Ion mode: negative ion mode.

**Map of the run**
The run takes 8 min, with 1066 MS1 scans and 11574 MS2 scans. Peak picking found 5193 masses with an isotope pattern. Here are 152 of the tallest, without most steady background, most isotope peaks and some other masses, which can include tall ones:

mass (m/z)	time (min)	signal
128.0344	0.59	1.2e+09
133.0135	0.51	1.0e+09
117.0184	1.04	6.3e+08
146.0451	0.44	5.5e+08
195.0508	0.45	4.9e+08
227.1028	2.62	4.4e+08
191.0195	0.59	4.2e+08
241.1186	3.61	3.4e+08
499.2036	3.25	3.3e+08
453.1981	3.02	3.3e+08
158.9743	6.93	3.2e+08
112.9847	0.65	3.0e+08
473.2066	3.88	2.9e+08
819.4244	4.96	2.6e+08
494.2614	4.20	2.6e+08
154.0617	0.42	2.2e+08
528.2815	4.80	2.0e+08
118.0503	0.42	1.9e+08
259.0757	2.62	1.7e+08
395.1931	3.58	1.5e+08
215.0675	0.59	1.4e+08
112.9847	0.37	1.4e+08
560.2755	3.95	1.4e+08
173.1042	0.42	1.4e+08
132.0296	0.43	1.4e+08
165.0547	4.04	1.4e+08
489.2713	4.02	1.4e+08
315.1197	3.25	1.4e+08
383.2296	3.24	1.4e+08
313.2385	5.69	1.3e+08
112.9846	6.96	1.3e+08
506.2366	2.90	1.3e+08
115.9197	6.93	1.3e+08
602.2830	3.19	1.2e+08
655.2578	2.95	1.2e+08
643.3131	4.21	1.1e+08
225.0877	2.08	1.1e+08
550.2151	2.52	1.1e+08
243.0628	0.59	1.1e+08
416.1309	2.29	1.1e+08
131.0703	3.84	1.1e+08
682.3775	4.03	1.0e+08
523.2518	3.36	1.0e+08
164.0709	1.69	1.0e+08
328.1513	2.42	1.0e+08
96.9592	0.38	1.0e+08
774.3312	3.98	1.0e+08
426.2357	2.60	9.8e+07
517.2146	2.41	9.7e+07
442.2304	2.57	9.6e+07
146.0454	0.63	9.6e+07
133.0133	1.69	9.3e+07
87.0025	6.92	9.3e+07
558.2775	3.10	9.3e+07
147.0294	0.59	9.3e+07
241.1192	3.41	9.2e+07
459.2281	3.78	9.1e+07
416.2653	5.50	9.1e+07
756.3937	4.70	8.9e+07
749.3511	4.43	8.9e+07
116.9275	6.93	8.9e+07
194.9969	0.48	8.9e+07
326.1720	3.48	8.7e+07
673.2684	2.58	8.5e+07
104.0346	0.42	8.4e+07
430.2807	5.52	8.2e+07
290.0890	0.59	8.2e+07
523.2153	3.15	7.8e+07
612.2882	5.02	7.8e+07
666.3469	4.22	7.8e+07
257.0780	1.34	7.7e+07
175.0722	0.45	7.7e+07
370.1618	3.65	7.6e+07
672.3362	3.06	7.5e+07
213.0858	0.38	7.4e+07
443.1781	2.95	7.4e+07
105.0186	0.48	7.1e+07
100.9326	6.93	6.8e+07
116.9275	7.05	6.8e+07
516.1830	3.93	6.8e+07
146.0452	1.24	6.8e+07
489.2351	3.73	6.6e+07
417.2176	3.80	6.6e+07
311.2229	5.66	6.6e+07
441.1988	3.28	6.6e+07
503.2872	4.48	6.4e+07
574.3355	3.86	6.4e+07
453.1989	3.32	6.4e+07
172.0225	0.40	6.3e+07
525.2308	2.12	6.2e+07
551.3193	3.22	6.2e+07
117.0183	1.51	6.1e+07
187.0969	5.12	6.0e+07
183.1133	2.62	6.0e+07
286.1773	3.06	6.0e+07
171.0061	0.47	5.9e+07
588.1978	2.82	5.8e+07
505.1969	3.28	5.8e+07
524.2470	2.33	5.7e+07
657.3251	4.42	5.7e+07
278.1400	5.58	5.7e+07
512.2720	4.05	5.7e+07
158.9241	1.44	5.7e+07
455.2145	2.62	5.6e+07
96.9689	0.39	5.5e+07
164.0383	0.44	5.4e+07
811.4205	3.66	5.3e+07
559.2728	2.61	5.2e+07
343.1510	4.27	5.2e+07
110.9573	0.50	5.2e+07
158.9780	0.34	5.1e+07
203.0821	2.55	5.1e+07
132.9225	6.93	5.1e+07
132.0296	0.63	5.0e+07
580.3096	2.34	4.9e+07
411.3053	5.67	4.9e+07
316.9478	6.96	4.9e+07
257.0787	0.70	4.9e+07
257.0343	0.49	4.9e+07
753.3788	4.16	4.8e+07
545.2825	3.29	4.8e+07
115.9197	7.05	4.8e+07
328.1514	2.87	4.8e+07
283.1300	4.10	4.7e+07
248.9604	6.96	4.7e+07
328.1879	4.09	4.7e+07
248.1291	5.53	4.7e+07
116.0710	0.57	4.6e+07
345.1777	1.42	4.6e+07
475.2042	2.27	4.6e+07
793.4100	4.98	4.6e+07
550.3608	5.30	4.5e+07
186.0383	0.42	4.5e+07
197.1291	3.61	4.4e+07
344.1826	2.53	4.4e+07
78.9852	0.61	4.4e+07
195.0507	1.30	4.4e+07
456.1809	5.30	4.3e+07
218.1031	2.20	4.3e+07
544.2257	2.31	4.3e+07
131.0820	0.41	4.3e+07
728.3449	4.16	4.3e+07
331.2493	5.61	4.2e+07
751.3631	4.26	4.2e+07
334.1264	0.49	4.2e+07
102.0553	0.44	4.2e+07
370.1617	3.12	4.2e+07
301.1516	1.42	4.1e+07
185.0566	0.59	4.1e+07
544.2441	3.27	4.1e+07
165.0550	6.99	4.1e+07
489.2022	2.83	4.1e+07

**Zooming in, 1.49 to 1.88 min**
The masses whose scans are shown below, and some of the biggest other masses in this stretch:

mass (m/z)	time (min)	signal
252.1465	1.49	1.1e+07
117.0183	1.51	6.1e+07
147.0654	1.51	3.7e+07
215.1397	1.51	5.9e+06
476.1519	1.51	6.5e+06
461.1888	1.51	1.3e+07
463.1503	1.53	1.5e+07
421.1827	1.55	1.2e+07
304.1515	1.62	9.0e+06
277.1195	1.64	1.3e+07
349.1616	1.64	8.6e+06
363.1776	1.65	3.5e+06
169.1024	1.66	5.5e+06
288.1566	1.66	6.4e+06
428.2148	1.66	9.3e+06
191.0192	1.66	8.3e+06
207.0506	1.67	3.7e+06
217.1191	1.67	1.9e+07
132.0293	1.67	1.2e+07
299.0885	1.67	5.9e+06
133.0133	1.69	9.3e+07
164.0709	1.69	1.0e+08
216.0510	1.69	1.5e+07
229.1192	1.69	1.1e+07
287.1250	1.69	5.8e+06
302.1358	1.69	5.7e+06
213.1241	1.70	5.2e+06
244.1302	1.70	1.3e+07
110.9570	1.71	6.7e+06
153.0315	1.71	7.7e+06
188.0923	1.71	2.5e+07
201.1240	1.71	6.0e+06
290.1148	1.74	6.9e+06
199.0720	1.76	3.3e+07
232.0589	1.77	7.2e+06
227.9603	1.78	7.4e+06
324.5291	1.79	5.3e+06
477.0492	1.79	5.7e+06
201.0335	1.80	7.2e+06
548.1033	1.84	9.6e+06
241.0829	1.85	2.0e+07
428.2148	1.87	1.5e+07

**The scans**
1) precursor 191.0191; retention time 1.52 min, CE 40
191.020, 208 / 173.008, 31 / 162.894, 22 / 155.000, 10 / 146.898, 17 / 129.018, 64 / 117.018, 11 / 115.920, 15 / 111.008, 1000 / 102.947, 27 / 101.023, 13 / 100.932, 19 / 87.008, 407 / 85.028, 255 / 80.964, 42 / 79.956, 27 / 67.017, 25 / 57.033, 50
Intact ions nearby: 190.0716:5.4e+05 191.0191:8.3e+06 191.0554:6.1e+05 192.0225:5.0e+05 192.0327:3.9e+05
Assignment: Neutral formula C6H8O7 ([M-H]-); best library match Citric acid, SMILES O=C(O)CC(O)(CC(=O)O)C(=O)O.
Peak assignments:
191.020 C6H7O7- (precursor)
173.008 C6H5O6- loss of H2O
129.018 C5H5O4- loss of CH2O3
111.008 C5H3O3- loss of CH4O4
87.008 C3H3O3-
85.028 C4H5O2-
57.033 C3H5O-

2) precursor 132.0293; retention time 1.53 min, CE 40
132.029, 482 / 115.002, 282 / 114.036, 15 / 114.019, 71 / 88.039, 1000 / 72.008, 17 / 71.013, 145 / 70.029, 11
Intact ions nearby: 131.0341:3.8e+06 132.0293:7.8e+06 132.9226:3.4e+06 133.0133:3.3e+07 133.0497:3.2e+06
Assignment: The ion is C4H6NO4-. Likely class: Carboxylic acids and derivatives.
Peak assignments:
132.029 C4H6NO4- (precursor)
115.002 C4H3O4- loss of NH3
114.019 C4H4NO3- loss of H2O
88.039 C3H6NO2- loss of CO2
71.013 C3H3O2- loss of CH3NO2

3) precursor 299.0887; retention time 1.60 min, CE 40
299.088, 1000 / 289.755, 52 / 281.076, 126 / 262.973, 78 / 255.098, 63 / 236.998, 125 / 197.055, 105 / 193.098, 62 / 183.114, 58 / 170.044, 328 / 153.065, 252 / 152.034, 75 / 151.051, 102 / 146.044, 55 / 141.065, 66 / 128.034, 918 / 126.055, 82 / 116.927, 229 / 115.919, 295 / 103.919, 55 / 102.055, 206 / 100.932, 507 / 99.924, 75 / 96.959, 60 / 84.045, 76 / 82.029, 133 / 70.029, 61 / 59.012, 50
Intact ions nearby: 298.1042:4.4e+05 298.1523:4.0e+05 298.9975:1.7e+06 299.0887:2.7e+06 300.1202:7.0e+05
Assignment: The ion is C12H15N2O7-. Likely class: Carboxylic acids and derivatives.
Peak assignments:
299.088 C12H15N2O7- (precursor)
281.076 C12H13N2O6- loss of H2O
255.098 C11H15N2O5- loss of CO2
197.055 C8H9N2O4-
170.044 C7H8NO4-
153.065 C7H9N2O2-
152.034 C7H6NO3-
151.051 C7H7N2O2-
146.044 C5H8NO4-
141.065 C6H9N2O2-
128.034 C5H6NO3-
126.055 C6H8NO2-
102.055 C4H8NO2-
84.045 C4H6NO-
82.029 C4H4NO-
70.029 C3H4NO-
59.012 C2H3O2-

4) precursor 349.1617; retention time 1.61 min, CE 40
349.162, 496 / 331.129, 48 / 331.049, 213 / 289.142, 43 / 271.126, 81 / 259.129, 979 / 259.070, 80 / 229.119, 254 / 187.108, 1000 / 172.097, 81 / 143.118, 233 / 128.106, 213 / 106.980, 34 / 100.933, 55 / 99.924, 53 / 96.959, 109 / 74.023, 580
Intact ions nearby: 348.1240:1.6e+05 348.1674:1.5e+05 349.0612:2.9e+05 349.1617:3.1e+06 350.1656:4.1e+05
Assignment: C14H25N2O8-; most likely C14H26N2O8 as [M-H]-. No structure assigned. Likely class: Carboxylic acids and derivatives.
Peak assignments:
349.162 C14H25N2O8- (precursor)
271.126 C12H19N2O5- loss of C2H6O3
259.129 C11H19N2O5- loss of C3H6O3
229.119 C10H17N2O4-
187.108 C8H15N2O3-
172.097 C8H14NO3-
143.118 C7H15N2O-
128.106 C7H14NO-
74.023 C2H4NO2-

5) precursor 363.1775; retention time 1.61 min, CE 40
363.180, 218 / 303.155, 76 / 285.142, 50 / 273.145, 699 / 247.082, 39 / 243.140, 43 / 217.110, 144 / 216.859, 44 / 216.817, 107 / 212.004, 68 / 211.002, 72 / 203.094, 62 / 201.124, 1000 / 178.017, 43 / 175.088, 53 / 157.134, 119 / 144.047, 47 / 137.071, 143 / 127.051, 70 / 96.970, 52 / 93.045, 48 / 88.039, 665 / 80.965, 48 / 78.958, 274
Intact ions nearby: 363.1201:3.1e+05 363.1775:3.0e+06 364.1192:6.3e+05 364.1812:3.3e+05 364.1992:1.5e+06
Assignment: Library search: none. Formula candidates: C15H27N2O8- 0.25. Mass differences fit C6H10O5 to 201.124. By mass alone: 157.134 C8H17N2O-, 88.039 C3H6NO2-.

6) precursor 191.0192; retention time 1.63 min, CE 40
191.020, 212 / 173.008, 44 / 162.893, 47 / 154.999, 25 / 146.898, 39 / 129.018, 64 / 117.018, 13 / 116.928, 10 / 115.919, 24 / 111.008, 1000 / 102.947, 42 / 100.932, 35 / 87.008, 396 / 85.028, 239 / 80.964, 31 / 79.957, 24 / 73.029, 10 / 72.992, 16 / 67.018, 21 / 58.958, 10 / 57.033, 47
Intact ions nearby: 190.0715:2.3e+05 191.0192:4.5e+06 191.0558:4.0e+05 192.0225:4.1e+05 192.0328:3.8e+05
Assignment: Citric acid, C6H8O7, [M-H]-, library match (level 2). SMILES O=C(O)CC(O)(CC(=O)O)C(=O)O.
Peak assignments:
191.020 C6H7O7- (precursor)
173.008 C6H5O6- loss of H2O
129.018 C5H5O4- loss of CH2O3
111.008 C5H3O3- loss of CH4O4
87.008 C3H3O3-
85.028 C4H5O2-
57.033 C3H5O-

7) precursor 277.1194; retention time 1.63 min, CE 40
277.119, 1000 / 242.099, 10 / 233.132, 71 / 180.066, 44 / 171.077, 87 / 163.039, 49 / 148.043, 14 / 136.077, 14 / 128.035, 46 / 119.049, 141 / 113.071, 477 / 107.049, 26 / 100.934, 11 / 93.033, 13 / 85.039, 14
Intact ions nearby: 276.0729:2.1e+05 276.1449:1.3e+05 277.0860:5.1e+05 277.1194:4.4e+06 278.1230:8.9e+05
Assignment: The ion is C14H17N2O4-. Likely class: Carboxylic acids and derivatives.
Peak assignments:
277.119 C14H17N2O4- (precursor)
180.066 C9H10NO3- loss of C5H7NO
171.077 C7H11N2O3-
163.039 C9H7O3-
128.035 C5H6NO3-
119.049 C8H7O-
113.071 C5H9N2O-
107.049 C7H7O-

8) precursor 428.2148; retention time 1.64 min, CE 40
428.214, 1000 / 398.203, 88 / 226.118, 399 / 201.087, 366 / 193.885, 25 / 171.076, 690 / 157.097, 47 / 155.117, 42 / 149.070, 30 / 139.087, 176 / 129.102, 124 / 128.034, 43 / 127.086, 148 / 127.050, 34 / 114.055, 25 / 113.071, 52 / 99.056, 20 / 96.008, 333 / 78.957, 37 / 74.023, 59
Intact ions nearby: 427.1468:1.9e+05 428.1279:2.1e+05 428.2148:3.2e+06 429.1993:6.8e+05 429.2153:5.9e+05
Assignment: The ion is C18H30N5O7-. Likely class: Polypeptides.
Peak assignments:
428.214 C18H30N5O7- (precursor)
398.203 C17H28N5O6- loss of CH2O
226.118 C10H16N3O3-
201.087 C8H13N2O4-
171.076 C7H11N2O3-
157.097 C7H13N2O2-
155.117 C8H15N2O-
139.087 C7H11N2O-
129.102 C6H13N2O-
128.034 C5H6NO3-
127.086 C6H11N2O-
127.050 C5H7N2O2-
113.071 C5H9N2O-
96.008 C4H2NO2-
74.023 C2H4NO2-

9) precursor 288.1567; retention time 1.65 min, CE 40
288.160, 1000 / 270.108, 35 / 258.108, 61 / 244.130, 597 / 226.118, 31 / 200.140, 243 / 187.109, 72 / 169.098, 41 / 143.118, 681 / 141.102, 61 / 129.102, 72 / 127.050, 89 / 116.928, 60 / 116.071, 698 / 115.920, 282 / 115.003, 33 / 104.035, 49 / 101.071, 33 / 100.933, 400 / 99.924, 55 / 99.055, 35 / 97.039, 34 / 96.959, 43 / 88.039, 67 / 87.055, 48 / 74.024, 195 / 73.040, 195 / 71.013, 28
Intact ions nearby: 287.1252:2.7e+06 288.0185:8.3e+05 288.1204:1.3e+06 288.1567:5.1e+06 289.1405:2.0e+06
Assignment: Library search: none. Formula candidates: C12H22N3O5- 0.34. By mass alone: 116.071 C5H10NO2-, 104.035 C3H6NO3-, 99.055 C4H7N2O-, 88.039 C3H6NO2-, 87.055 C3H7N2O-, 74.024 C2H4NO2-, 73.040 C2H5N2O-.

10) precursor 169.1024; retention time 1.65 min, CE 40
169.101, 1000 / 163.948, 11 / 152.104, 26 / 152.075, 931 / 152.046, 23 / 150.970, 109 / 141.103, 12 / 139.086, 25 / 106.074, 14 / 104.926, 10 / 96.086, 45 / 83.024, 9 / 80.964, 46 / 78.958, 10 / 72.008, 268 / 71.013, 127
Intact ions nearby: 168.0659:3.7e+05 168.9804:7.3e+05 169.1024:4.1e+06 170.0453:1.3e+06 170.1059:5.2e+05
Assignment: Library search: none. No confident formula. Mass differences fit NH3 to 152.075.

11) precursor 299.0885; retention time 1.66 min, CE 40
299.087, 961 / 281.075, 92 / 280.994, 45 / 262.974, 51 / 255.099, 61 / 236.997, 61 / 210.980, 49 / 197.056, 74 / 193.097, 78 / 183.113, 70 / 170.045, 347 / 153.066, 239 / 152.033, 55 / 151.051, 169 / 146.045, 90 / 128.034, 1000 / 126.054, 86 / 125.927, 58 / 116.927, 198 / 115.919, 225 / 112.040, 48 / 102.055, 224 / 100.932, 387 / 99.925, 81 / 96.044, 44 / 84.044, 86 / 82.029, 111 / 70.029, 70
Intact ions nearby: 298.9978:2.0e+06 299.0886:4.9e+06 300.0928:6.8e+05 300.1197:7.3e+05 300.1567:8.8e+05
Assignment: The ion is C12H15N2O7-. Likely class: Carboxylic acids and derivatives.
Peak assignments:
299.087 C12H15N2O7- (precursor)
281.075 C12H13N2O6- loss of H2O
197.056 C8H9N2O4-
193.097 C10H13N2O2-
183.113 C9H15N2O2-
170.045 C7H8NO4-
153.066 C7H9N2O2-
152.033 C7H6NO3-
151.051 C7H7N2O2-
146.045 C5H8NO4-
128.034 C5H6NO3-
126.054 C6H8NO2-
112.040 C5H6NO2-
102.055 C4H8NO2-
96.044 C5H6NO-
84.044 C4H6NO-
82.029 C4H4NO-
70.029 C3H4NO-

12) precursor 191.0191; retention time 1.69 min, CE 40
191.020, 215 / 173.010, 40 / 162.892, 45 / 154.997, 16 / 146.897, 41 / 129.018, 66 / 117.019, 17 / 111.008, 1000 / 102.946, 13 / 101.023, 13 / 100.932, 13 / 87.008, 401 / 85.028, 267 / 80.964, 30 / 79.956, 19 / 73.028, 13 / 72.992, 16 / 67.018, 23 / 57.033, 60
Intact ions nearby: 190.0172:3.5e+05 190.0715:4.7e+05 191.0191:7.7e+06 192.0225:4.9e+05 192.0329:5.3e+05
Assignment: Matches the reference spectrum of Citric acid. Formula C6H8O7, ion [M-H]-, structure O=C(O)CC(O)(CC(=O)O)C(=O)O. Compound class: Organic acids and derivatives > Carboxylic acids and derivatives.
Peak assignments:
191.020 C6H7O7- (precursor)
129.018 C5H5O4- loss of CH2O3
111.008 C5H3O3- loss of CH4O4
101.023 C4H5O3- loss of C2H2O4
87.008 C3H3O3-
85.028 C4H5O2-
67.018 C4H3O-
57.033 C3H5O-

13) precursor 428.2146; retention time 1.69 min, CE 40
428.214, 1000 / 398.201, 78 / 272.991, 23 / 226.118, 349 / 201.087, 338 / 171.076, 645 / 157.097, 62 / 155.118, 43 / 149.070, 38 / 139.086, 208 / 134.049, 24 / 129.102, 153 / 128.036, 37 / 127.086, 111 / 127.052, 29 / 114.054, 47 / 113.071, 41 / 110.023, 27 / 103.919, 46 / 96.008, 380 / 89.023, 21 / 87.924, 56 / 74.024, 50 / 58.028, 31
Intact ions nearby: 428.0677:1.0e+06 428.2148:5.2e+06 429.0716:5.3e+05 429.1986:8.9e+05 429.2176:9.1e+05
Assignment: The ion is C18H30N5O7-. Likely class: Polypeptides.
Peak assignments:
428.214 C18H30N5O7- (precursor)
398.201 C17H28N5O6- loss of CH2O
226.118 C10H16N3O3-
201.087 C8H13N2O4-
171.076 C7H11N2O3-
157.097 C7H13N2O2-
155.118 C8H15N2O-
149.070 C8H9N2O-
139.086 C7H11N2O-
129.102 C6H13N2O-
128.036 C5H6NO3-
127.086 C6H11N2O-
114.054 C5H8NO2-
113.071 C5H9N2O-
110.023 C5H4NO2-
96.008 C4H2NO2-
74.024 C2H4NO2-
58.028 C2H4NO-

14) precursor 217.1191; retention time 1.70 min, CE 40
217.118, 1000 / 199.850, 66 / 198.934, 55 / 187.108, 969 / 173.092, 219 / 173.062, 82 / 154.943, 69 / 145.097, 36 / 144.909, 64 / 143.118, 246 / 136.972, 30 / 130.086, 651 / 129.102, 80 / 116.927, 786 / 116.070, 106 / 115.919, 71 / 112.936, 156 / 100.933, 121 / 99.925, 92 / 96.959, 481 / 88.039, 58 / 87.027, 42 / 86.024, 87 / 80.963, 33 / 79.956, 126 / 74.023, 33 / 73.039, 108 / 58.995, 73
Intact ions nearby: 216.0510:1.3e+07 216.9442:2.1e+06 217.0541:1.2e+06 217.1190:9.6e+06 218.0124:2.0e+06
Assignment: Tentatively Serylleucine, CC(C)CC(NC(=O)C(N)CO)C(=O)O or a related isomer (C9H18N2O4, [M-H]-). Likely class: Carboxylic acids and derivatives.
Peak assignments:
217.118 C9H17N2O4- (precursor)
187.108 C8H15N2O3- loss of CH2O
173.092 C7H13N2O3- loss of C2H4O
143.118 C7H15N2O- loss of C2H2O3
130.086 C6H12NO2- loss of C3H5NO2
129.102 C6H13N2O- loss of C3H4O3
116.070 C5H10NO2-
88.039 C3H6NO2-
86.024 C3H4NO2-
73.039 C2H5N2O-
Chance of each structure for C9H18N2O4 [M-H]-:
Serylleucine, CC(C)CC(NC(=O)C(N)CO)C(=O)O (0.18)
Ser-Ile, CCC(C)C(NC(=O)C(N)CO)C(=O)O (0.07)
something else (0.75)

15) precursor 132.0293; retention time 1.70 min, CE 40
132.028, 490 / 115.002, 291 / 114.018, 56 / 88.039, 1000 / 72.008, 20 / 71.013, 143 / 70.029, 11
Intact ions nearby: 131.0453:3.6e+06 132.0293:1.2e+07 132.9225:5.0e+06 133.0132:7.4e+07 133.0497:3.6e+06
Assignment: The ion is C4H6NO4-. Likely class: Carboxylic acids and derivatives.
Peak assignments:
132.028 C4H6NO4- (precursor)
115.002 C4H3O4- loss of NH3
114.018 C4H4NO3- loss of H2O
88.039 C3H6NO2- loss of CO2
71.013 C3H3O2- loss of CH3NO2

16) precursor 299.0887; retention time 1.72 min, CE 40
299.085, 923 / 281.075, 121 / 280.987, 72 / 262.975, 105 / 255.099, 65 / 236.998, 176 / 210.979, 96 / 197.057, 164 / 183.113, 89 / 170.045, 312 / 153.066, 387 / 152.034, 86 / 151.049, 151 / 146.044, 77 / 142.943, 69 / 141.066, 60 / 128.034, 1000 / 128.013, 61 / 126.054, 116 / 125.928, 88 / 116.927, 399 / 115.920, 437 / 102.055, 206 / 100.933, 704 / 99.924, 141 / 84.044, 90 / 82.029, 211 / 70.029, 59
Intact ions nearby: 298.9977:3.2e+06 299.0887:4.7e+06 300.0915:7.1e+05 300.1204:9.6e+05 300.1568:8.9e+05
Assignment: The ion is C12H15N2O7-. Likely class: Carboxylic acids and derivatives.
Peak assignments:
299.085 C12H15N2O7- (precursor)
281.075 C12H13N2O6- loss of H2O
197.057 C8H9N2O4-
183.113 C9H15N2O2-
170.045 C7H8NO4-
153.066 C7H9N2O2-
152.034 C7H6NO3-
151.049 C7H7N2O2-
146.044 C5H8NO4-
141.066 C6H9N2O2-
128.034 C5H6NO3-
126.054 C6H8NO2-
102.055 C4H8NO2-
84.044 C4H6NO-
82.029 C4H4NO-
70.029 C3H4NO-

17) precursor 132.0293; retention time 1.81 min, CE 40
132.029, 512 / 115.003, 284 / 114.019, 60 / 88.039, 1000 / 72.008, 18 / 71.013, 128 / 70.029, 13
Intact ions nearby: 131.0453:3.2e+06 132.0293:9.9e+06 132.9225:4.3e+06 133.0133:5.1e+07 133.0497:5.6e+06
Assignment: [M-H]- of C4H7NO4; best candidate, uncertain: Aspartic acid, NC(CC(=O)O)C(=O)O. Likely class: Carboxylic acids and derivatives.
Peak assignments:
132.029 C4H6NO4- (precursor)
115.003 C4H3O4- loss of NH3
114.019 C4H4NO3- loss of H2O
88.039 C3H6NO2- loss of CO2
71.013 C3H3O2- loss of CH3NO2
Chance of each structure for C4H7NO4 [M-H]-:
Aspartic acid, NC(CC(=O)O)C(=O)O (0.55)
something else (0.45)

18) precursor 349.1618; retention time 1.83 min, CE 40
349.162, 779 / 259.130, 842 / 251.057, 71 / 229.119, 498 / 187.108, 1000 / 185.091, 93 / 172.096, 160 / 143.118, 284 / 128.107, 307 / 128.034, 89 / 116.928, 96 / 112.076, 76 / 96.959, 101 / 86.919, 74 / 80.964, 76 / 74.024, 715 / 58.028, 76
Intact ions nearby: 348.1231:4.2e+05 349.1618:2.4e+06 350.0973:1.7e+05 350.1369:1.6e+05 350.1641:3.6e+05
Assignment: C14H25N2O8-; most likely C14H26N2O8 as [M-H]-. No structure assigned. Likely class: Carboxylic acids and derivatives.
Peak assignments:
349.162 C14H25N2O8- (precursor)
229.119 C10H17N2O4-
187.108 C8H15N2O3-
185.091 C8H13N2O3-
172.096 C8H14NO3-
143.118 C7H15N2O-
128.107 C7H14NO-
128.034 C5H6NO3-
112.076 C6H10NO-
74.024 C2H4NO2-
58.028 C2H4NO-

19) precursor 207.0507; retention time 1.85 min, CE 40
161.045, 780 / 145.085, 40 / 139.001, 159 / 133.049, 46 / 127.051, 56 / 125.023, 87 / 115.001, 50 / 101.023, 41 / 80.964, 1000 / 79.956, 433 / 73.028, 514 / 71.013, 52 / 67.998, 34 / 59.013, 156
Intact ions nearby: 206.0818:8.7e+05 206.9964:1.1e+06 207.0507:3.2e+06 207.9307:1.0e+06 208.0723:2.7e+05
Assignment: The ion is C7H11O7-.

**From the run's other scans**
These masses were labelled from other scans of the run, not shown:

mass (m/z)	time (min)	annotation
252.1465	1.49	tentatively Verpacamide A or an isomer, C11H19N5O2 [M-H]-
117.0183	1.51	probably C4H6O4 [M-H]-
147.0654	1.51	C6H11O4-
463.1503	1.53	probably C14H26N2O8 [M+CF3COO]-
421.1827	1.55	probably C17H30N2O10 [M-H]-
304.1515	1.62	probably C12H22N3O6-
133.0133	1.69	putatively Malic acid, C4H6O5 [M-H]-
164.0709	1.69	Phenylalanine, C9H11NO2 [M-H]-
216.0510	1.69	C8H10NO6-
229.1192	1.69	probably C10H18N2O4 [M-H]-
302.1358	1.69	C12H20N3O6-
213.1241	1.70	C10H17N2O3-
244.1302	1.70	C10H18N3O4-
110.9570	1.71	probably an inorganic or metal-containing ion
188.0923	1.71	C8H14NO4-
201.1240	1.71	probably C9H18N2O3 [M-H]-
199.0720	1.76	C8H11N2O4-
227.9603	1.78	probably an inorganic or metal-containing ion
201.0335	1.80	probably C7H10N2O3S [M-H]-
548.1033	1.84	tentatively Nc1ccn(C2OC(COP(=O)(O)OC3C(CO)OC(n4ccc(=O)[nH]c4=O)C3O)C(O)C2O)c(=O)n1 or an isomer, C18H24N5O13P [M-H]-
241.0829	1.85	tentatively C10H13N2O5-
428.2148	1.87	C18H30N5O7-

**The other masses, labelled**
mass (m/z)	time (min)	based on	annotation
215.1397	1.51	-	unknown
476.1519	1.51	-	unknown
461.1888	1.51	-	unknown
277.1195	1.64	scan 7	C14H17N2O4-
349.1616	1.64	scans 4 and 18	probably C14H26N2O8 [M-H]-
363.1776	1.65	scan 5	unknown
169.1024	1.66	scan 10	unknown
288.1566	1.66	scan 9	unknown
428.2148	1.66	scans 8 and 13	C18H30N5O7-
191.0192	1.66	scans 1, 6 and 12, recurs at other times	putatively Citric acid, C6H8O7 [M-H]- (perhaps background, or a peak's tail)
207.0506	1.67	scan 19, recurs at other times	probably C7H11O7- (perhaps background, or a peak's tail)
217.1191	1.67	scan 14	tentatively Serylleucine or an isomer, C9H18N2O4 [M-H]-
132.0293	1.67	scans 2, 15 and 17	tentatively Aspartic acid, C4H7NO4 [M-H]-
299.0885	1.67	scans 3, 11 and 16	C12H15N2O7-
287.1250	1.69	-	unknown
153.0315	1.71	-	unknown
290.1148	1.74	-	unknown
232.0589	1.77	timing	probably [M-H+HCOONa]- of the molecule that gives 164.0709 (Phenylalanine)
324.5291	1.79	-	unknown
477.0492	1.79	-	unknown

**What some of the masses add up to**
- At 1.69 min, 2 masses probably come from one molecule, Phenylalanine (C9H11NO2): 164.0709 [M-H]- and 232.0589 [M-H+HCOONa]-.